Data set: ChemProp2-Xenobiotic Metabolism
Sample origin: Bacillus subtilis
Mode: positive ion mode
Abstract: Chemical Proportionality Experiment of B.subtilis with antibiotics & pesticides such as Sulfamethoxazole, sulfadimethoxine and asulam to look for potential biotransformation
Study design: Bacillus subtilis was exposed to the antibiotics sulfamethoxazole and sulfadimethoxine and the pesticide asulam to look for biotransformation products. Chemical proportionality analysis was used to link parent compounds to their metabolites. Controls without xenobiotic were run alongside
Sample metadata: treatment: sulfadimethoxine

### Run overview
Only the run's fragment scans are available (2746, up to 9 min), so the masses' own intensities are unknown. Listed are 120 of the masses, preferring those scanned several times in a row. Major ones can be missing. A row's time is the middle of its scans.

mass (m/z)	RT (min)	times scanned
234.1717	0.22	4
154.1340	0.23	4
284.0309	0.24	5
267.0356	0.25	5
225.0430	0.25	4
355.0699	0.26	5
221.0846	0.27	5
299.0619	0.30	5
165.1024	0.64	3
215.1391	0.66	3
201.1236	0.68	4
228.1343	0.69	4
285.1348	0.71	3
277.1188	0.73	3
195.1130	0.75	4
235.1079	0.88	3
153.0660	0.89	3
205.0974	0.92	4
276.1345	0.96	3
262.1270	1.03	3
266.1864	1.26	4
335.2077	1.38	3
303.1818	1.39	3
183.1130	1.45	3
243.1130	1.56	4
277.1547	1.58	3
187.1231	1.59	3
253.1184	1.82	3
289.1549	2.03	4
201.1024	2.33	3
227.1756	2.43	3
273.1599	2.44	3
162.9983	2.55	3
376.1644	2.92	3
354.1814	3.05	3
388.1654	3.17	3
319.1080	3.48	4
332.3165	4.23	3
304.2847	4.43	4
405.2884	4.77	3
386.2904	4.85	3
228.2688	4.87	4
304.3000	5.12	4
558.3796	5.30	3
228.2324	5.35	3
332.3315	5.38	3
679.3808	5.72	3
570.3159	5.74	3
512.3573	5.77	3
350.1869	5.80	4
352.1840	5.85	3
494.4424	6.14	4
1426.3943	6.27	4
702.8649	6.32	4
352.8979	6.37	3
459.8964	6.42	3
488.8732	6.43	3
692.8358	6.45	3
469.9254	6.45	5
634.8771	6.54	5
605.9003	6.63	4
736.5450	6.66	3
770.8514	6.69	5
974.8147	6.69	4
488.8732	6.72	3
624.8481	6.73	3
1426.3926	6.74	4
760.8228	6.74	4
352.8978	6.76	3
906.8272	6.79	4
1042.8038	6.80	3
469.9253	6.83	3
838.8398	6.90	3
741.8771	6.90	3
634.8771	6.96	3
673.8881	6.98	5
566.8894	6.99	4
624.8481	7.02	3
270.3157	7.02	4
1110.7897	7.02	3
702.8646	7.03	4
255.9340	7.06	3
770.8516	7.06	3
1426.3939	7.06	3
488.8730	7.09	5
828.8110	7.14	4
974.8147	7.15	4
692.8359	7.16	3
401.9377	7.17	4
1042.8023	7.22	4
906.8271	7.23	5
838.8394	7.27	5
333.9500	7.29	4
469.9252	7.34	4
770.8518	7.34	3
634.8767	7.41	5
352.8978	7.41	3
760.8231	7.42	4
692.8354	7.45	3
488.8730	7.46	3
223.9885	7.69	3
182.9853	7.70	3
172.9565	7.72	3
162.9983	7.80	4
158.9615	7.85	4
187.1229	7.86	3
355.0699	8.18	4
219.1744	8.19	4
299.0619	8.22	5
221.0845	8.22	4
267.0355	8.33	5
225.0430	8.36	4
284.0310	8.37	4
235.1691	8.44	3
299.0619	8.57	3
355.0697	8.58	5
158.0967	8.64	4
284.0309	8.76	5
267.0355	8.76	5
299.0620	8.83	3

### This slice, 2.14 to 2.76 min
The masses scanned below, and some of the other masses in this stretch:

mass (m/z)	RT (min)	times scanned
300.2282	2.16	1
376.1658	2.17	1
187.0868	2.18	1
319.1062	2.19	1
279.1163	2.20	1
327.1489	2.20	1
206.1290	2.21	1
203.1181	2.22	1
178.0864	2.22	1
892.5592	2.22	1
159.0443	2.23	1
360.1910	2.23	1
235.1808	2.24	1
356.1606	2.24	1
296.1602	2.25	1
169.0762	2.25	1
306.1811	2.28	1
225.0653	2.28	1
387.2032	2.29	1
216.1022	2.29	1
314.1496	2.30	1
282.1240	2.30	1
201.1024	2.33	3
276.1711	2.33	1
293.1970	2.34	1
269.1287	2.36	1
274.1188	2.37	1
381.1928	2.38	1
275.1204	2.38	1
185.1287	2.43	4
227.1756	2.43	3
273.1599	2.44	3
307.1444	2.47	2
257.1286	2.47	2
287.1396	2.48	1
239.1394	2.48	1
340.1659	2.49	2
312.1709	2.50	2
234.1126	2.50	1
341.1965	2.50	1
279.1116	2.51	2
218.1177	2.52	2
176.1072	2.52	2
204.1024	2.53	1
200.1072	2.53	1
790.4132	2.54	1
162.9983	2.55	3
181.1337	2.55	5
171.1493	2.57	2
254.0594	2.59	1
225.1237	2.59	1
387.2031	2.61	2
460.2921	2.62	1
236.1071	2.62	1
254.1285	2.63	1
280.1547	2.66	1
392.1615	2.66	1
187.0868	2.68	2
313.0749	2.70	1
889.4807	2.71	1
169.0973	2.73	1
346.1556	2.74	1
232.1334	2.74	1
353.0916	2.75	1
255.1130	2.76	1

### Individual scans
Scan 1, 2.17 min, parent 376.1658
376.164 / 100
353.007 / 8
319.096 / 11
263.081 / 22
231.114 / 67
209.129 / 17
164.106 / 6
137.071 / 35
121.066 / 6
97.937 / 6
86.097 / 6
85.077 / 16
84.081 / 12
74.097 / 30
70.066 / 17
C22H22N3O3+ fits the precursor's mass; [M+H]+ of C22H21N3O3. Structure not assigned.
Assigned peaks:
- 376.164 precursor
- 319.096 C18H13N3O3+•
- 263.081 C16H11N2O2+
- 231.114 C13H15N2O2+
- 137.071 C7H9N2O+
- 121.066 C8H9O+
- 86.097 C5H12N+
- 85.077 C4H9N2+
- 84.081 C5H10N+
- 74.097 C4H12N+
- 70.066 C4H8N+

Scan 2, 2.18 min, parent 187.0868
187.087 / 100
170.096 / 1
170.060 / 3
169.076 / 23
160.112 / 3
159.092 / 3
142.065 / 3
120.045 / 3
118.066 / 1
C11H11N2O+; most likely C11H10N2O as [M+H]+. No structure assigned. (p = 0.71).
Assigned peaks:
- 187.087 precursor
- 170.060 C11H8NO+
- 169.076 C11H9N2+
- 159.092 C10H11N2+
- 142.065 C10H8N+
- 120.045 C7H6NO+
- 118.066 C8H8N+

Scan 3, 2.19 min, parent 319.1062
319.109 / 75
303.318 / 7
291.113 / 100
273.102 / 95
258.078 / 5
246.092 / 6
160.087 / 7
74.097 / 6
Losses from the precursor: CO to 291.113, CH2O2 to 273.102. Small ions: 160.087 C9H10N3+.

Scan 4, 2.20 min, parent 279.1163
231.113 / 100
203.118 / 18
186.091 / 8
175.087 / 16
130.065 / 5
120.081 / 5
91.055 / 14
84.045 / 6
C14H19N2O2S+; most likely C14H18N2O2S as [M+H]+. No structure assigned. (p = 1.00).
Assigned peaks:
- 231.113 C13H15N2O2+
- 203.118 C12H15N2O+
- 186.091 C12H12NO+
- 175.087 C10H11N2O+
- 130.065 C9H8N+
- 120.081 C8H10N+
- 91.055 C7H7+
- 84.045 C4H6NO+
Ranked candidates for C14H18N2O2S [M+H]+:
- 3-benzyl-6-(2-methylsulfanylethyl)piperazine-2,5-dione, CSCCC1NC(=O)C(Cc2ccccc2)NC1=O (in silico): 0.21
- not listed: 0.79

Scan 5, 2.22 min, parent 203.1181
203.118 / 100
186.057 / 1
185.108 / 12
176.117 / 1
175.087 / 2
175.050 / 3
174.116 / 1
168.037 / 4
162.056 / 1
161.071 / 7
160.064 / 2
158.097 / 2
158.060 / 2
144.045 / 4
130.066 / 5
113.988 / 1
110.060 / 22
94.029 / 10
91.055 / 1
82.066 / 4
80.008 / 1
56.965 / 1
Ion formula C12H15N2O+; adduct and structure open. (p = 0.99).
Assigned peaks:
- 203.118 precursor
- 185.108 C12H13N2+
- 175.087 C10H11N2O+
- 161.071 C9H9N2O+
- 160.064 C9H8N2O+•
- 158.097 C11H12N+
- 158.060 C10H8NO+
- 144.045 C9H6NO+
- 130.066 C9H8N+
- 110.060 C6H8NO+
- 94.029 C5H4NO+
- 91.055 C7H7+
- 82.066 C5H8N+

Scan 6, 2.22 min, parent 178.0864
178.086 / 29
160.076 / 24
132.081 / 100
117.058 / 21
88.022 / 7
Ion formula C10H12NO2+; adduct and structure open. (p = 1.00).
Assigned peaks:
- 178.086 precursor
- 160.076 C10H10NO+
- 132.081 C9H10N+
- 117.058 C8H7N+•

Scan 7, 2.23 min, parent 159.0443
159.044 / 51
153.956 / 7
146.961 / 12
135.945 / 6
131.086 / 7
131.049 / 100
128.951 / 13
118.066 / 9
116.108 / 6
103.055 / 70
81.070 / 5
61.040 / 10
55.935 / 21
Ion formula C10H7O2+; adduct and structure open. (p = 1.00).
Assigned peaks:
- 159.044 precursor
- 131.049 C9H7O+
- 103.055 C8H7+
Ranked candidates for C10H6O2 [M+H]+:
- 1,2-Naphthoquinone, O=C1C=Cc2ccccc2C1=O: 0.21
- 1,4-Naphthoquinone, O=C1C=CC(=O)c2ccccc21: 0.07
- 3-methylideneindene-1,2-dione, C=C1C(=O)C(=O)c2ccccc21: 0.05
- not listed: 0.67

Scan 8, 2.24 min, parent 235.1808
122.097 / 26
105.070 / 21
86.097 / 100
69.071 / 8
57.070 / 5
C14H23N2O+; most likely C14H22N2O as [M+H]+. No structure assigned. (p = 0.99). Class: Carboxylic acids and derivatives.
Assigned peaks:
- 122.097 C8H12N+
- 105.070 C8H9+
- 86.097 C5H12N+
- 69.071 C5H9+
- 57.070 C4H9+

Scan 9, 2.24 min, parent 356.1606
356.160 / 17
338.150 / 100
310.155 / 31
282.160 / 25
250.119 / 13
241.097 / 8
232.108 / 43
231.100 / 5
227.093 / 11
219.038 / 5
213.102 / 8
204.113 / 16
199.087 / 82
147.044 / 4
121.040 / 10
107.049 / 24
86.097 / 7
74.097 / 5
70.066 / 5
C19H22N3O4+; most likely C19H21N3O4 as [M+H]+. No structure assigned. (p = 0.81).
Assigned peaks:
- 356.160 precursor
- 338.150 C19H20N3O3+
- 310.155 C18H20N3O2+
- 282.160 C17H20N3O+
- 250.119 C12H16N3O3+
- 241.097 C14H13N2O2+
- 232.108 C12H14N3O2+
- 213.102 C13H13N2O+
- 204.113 C11H14N3O+
- 199.087 C12H11N2O+
- 147.044 C9H7O2+
- 121.040 C6H5N2O+
- 107.049 C7H7O+
- 86.097 C5H12N+
- 74.097 C4H12N+
- 70.066 C4H8N+

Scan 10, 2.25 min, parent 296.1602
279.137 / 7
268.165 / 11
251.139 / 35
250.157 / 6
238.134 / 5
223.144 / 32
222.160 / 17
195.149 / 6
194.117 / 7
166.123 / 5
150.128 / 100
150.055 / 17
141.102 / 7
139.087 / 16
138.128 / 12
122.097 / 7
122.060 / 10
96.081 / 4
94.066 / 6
Tentative composition C14H22N3O4+. (p = 0.74).
Assigned peaks:
- 251.139 C13H19N2O3+
- 223.144 C12H19N2O2+
- 222.160 C12H20N3O+
- 195.149 C11H19N2O+
- 194.117 C11H16NO2+
- 166.123 C10H16NO+
- 150.128 C10H16N+
- 150.055 C8H8NO2+
- 141.102 C7H13N2O+
- 139.087 C7H11N2O+
- 138.128 C9H16N+
- 122.097 C8H12N+
- 122.060 C7H8NO+
- 96.081 C6H10N+
- 94.066 C6H8N+

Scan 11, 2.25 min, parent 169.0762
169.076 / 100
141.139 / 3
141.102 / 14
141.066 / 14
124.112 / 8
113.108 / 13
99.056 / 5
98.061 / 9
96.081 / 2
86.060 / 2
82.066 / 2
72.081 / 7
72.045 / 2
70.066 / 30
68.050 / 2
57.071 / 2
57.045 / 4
Tentative composition C11H9N2+. Another ion of the same compound would help confirm this.

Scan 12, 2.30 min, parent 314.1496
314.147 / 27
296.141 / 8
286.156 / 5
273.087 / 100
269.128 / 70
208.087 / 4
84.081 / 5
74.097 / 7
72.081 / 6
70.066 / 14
Tentative composition C17H20N3O3+. This scan alone may not settle the call.

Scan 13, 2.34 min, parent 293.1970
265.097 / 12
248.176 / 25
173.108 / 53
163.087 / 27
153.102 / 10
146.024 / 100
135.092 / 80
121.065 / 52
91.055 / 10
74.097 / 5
Tentative composition C15H25N4O2+. Another ion of the same compound would help confirm this. (p = 0.76).
Assigned peaks:
- 248.176 C14H22N3O+
- 173.108 C11H13N2+
- 163.087 C9H11N2O+
- 153.102 C8H13N2O+
- 135.092 C8H11N2+
- 121.065 C8H9O+
- 91.055 C7H7+
- 74.097 C4H12N+

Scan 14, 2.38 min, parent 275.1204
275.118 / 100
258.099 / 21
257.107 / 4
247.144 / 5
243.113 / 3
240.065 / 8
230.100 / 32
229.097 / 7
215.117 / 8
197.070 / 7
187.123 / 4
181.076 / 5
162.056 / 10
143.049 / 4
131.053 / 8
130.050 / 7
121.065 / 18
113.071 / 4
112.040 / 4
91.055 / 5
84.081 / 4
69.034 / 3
Losses from the precursor: CH3NO to 230.100. Small ions: 121.065 C8H9O+, 113.071 C5H9N2O+, 91.055 C7H7+, 84.081 C5H10N+, 69.034 C4H5O+. Commonly read as 91.055 (benzyl or tropylium), though other structures fit.

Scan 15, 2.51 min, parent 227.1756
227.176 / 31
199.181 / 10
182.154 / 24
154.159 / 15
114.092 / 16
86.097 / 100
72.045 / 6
Ion formula C12H23N2O2+; adduct and structure open. (p = 1.00).
Assigned peaks:
- 227.176 precursor
- 199.181 C11H23N2O+
- 182.154 C11H20NO+
- 154.159 C10H20N+
- 114.092 C6H12NO+
- 86.097 C5H12N+
- 72.045 C3H6NO+

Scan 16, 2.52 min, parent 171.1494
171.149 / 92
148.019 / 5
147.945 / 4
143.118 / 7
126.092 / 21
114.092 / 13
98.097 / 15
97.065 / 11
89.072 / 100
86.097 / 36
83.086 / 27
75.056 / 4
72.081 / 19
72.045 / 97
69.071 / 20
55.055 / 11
C9H19N2O+; most likely C9H18N2O as [M+H]+. No structure assigned. (p = 0.93).
Assigned peaks:
- 171.149 precursor
- 143.118 C7H15N2O+
- 126.092 C7H12NO+
- 114.092 C6H12NO+
- 98.097 C6H12N+
- 97.065 C6H9O+
- 89.072 C3H9N2O+
- 86.097 C5H12N+
- 83.086 C6H11+
- 75.056 C2H7N2O+
- 72.081 C4H10N+
- 72.045 C3H6NO+
- 69.071 C5H9+
- 55.055 C4H7+
Ranked candidates for C9H18N2O [M+H]+:
- 3-Cyclohexyl-1,1-dimethylurea, CN(C)C(=O)NC1CCCCC1: 0.23
- not listed: 0.77

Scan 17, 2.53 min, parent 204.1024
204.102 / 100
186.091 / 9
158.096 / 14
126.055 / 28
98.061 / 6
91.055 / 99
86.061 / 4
Ion formula C12H14NO2+; adduct and structure open. (p = 1.00).
Assigned peaks:
- 204.102 precursor
- 186.091 C12H12NO+
- 158.096 C11H12N+
- 126.055 C6H8NO2+
- 98.061 C5H8NO+
- 91.055 C7H7+
- 86.061 C4H8NO+

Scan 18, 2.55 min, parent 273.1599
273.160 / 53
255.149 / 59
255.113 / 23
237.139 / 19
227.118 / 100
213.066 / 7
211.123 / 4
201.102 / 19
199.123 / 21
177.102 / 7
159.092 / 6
C16H21N2O2+; most likely C16H20N2O2 as [M+H]+. No structure assigned. (p = 0.93).
Assigned peaks:
- 273.160 precursor
- 255.149 C16H19N2O+
- 237.139 C16H17N2+
- 227.118 C14H15N2O+
- 211.123 C14H15N2+
- 201.102 C12H13N2O+
- 199.123 C13H15N2+
- 177.102 C10H13N2O+
- 159.092 C10H11N2+

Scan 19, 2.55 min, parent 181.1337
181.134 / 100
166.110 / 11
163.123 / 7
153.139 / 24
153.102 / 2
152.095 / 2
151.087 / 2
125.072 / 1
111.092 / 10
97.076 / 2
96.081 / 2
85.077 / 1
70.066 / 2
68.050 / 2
Ion formula C10H17N2O+; adduct and structure open. (p = 0.98).
Assigned peaks:
- 181.134 precursor
- 166.110 C9H14N2O+•
- 163.123 C10H15N2+
- 153.139 C9H17N2+
- 153.102 C8H13N2O+
- 151.087 C8H11N2O+
- 125.072 C6H9N2O+
- 111.092 C6H11N2+
- 97.076 C5H9N2+
- 96.081 C6H10N+
- 85.077 C4H9N2+
- 70.066 C4H8N+
- 68.050 C4H6N+

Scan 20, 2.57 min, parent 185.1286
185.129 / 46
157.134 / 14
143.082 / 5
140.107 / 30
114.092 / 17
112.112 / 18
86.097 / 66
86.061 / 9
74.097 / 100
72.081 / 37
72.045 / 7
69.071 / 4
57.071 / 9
Ion formula C9H17N2O2+; adduct and structure open. (p = 1.00).
Assigned peaks:
- 185.129 precursor
- 157.134 C8H17N2O+
- 143.082 C6H11N2O2+
- 140.107 C8H14NO+
- 114.092 C6H12NO+
- 112.112 C7H14N+
- 86.097 C5H12N+
- 86.061 C4H8NO+
- 74.097 C4H12N+
- 72.081 C4H10N+
- 72.045 C3H6NO+
- 69.071 C5H9+
- 57.071 C4H9+
Ranked candidates for C9H16N2O2 [M+H]+:
- 3-methyl-6-(2-methylpropyl)piperazine-2,5-dione, CC(C)CC1NC(=O)C(C)NC1=O: 0.16
- 3-[(2S)-Butan-2-yl]-6-methylpiperazine-2,5-dione, CCC(C)C1NC(=O)C(C)NC1=O: 0.08
- not listed: 0.76

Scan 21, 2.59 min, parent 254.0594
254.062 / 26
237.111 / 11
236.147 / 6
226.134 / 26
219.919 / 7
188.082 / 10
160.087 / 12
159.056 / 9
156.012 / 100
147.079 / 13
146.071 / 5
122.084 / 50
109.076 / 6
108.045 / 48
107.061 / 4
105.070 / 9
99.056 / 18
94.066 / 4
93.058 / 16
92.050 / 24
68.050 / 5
C10H12N3O3S+; most likely C10H11N3O3S as [M+H]+. No structure assigned. (p = 0.95).
Assigned peaks:
- 254.062 precursor
- 188.082 C10H10N3O+
- 160.087 C9H10N3+
- 159.056 C9H7N2O+
- 156.012 C6H6NO2S+
- 147.079 C8H9N3+•
- 146.071 C8H8N3+
- 122.084 C7H10N2+•
- 109.076 C6H9N2+
- 108.045 C6H6NO+
- 107.061 C6H7N2+
- 105.070 C8H9+
- 99.056 C4H7N2O+
- 94.066 C6H8N+
- 93.058 C6H7N+•
- 92.050 C6H6N+
- 68.050 C4H6N+

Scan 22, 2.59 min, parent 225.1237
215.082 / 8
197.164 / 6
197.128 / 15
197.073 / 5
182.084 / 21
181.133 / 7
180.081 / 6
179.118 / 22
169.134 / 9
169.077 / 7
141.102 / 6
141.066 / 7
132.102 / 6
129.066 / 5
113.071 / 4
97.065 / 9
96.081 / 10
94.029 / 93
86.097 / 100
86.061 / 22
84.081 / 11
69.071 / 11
C11H17N2O3+; most likely C11H16N2O3 as [M+H]+. No structure assigned. (p = 0.85). Class: Carboxylic acids and derivatives.
Assigned peaks:
- 181.133 C10H17N2O+
- 179.118 C10H15N2O+
- 169.134 C9H17N2O+
- 141.102 C7H13N2O+
- 141.066 C6H9N2O2+
- 132.102 C6H14NO2+
- 129.066 C5H9N2O2+
- 113.071 C5H9N2O+
- 97.065 C6H9O+
- 96.081 C6H10N+
- 94.029 C5H4NO+
- 86.097 C5H12N+
- 86.061 C4H8NO+
- 84.081 C5H10N+
- 69.071 C5H9+
Ranked candidates for C11H16N2O3 [M+H]+:
- 3-methyl-2-(1H-pyrrole-2-carbonylamino)pentanoic acid, CCC(C)C(NC(=O)c1ccc[nH]1)C(=O)O: 0.18
- not listed: 0.82

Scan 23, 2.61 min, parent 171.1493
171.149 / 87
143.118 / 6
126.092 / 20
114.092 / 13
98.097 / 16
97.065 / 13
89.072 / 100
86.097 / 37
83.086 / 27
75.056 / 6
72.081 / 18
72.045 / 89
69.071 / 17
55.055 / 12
C9H19N2O+; most likely C9H18N2O as [M+H]+. No structure assigned. (p = 0.93).
Assigned peaks:
- 171.149 precursor
- 143.118 C7H15N2O+
- 126.092 C7H12NO+
- 114.092 C6H12NO+
- 98.097 C6H12N+
- 97.065 C6H9O+
- 89.072 C3H9N2O+
- 86.097 C5H12N+
- 83.086 C6H11+
- 75.056 C2H7N2O+
- 72.081 C4H10N+
- 72.045 C3H6NO+
- 69.071 C5H9+
- 55.055 C4H7+
Ranked candidates for C9H18N2O [M+H]+:
- 3-Cyclohexyl-1,1-dimethylurea, CN(C)C(=O)NC1CCCCC1: 0.23
- not listed: 0.77

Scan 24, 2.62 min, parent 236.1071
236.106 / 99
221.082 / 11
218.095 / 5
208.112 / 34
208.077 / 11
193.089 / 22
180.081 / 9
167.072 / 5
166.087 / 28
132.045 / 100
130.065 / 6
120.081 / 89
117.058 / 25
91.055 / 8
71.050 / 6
Losses from the precursor: CO to 208.112, C2H4 to 208.077. Small ions: 91.055 C7H7+, 71.050 C4H7O+.

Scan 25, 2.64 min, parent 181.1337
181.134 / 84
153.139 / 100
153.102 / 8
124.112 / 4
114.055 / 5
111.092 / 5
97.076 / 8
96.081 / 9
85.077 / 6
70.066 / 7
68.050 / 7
Ion formula C10H17N2O+; adduct and structure open. (p = 1.00).
Assigned peaks:
- 181.134 precursor
- 153.139 C9H17N2+
- 153.102 C8H13N2O+
- 124.112 C8H14N+
- 111.092 C6H11N2+
- 97.076 C5H9N2+
- 96.081 C6H10N+
- 85.077 C4H9N2+
- 70.066 C4H8N+
- 68.050 C4H6N+

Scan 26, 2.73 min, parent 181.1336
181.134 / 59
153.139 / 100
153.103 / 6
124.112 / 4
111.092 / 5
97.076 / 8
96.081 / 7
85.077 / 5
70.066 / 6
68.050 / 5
Ion formula C10H17N2O+; adduct and structure open. (p = 1.00).
Assigned peaks:
- 181.134 precursor
- 153.139 C9H17N2+
- 153.103 C8H13N2O+
- 124.112 C8H14N+
- 111.092 C6H11N2+
- 97.076 C5H9N2+
- 96.081 C6H10N+
- 85.077 C4H9N2+
- 70.066 C4H8N+
- 68.050 C4H6N+

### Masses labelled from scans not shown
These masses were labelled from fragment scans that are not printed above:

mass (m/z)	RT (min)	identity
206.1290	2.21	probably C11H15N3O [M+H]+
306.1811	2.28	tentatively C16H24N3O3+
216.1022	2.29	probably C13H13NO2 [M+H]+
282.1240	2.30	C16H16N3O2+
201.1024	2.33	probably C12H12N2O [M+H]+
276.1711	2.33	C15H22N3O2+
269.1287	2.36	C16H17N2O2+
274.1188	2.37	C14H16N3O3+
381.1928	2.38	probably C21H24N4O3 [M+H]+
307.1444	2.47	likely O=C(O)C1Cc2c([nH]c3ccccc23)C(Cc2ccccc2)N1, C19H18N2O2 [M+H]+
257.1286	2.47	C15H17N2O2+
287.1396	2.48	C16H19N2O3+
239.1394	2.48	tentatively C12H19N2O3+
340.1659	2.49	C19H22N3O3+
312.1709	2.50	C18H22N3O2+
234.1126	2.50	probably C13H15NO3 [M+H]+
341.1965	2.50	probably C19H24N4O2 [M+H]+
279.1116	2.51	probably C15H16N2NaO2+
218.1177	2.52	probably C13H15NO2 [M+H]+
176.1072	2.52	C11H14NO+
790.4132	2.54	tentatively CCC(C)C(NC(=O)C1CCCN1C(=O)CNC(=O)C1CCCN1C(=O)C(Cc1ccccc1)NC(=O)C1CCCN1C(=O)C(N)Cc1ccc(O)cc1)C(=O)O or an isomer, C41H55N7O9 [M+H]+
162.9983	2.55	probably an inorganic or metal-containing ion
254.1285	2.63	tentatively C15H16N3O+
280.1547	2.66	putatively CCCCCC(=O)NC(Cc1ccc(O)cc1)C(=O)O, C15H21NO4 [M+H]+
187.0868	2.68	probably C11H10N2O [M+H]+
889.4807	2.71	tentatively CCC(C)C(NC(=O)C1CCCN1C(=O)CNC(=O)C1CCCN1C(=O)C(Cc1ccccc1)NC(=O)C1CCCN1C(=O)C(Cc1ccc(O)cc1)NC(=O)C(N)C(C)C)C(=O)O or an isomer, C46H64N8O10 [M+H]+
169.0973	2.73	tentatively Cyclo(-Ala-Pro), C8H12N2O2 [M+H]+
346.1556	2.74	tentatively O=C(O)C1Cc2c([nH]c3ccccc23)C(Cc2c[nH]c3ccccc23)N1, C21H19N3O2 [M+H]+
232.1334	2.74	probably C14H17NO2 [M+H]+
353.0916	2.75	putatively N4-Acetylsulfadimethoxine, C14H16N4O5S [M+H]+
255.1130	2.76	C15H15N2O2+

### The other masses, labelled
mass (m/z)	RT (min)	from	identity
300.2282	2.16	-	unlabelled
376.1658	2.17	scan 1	probably C22H21N3O3 [M+H]+
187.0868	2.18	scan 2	probably C11H10N2O [M+H]+
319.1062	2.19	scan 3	unlabelled
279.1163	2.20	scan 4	probably C14H18N2O2S [M+H]+
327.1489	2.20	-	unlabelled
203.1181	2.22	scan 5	C12H15N2O+
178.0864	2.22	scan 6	C10H12NO2+
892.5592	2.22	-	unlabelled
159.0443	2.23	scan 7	C10H7O2+
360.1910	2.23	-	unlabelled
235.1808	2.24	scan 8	probably C14H22N2O [M+H]+
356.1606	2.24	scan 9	probably C19H21N3O4 [M+H]+
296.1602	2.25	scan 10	tentatively C14H22N3O4+
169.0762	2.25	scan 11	tentatively C11H9N2+
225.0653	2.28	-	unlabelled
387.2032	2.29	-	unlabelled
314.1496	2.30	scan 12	tentatively C17H20N3O3+
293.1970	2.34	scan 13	tentatively C15H25N4O2+
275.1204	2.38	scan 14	unlabelled
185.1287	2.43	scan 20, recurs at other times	C9H17N2O2+ (perhaps background, or a peak's tail)
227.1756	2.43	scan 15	C12H23N2O2+
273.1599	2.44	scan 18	probably C16H20N2O2 [M+H]+
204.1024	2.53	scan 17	C12H14NO2+
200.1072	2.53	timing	probably [M+H-H2O]+ of the molecule that gives 218.1177 (C13H15NO2)
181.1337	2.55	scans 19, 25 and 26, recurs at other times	C10H17N2O+ (perhaps background, or a peak's tail)
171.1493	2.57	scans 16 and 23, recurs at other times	probably C9H18N2O [M+H]+ (perhaps background, or a peak's tail)
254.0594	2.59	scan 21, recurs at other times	probably C10H11N3O3S [M+H]+ (perhaps background, or a peak's tail)
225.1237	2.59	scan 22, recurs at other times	probably C11H16N2O3 [M+H]+ (perhaps background, or a peak's tail)
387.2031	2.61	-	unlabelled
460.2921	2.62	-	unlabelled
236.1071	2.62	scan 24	unlabelled
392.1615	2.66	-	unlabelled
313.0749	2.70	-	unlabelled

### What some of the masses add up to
- At 2.52 min, 2 masses probably come from one molecule, C13H15NO2: 218.1177 [M+H]+ and 200.1072 [M+H-H2O]+.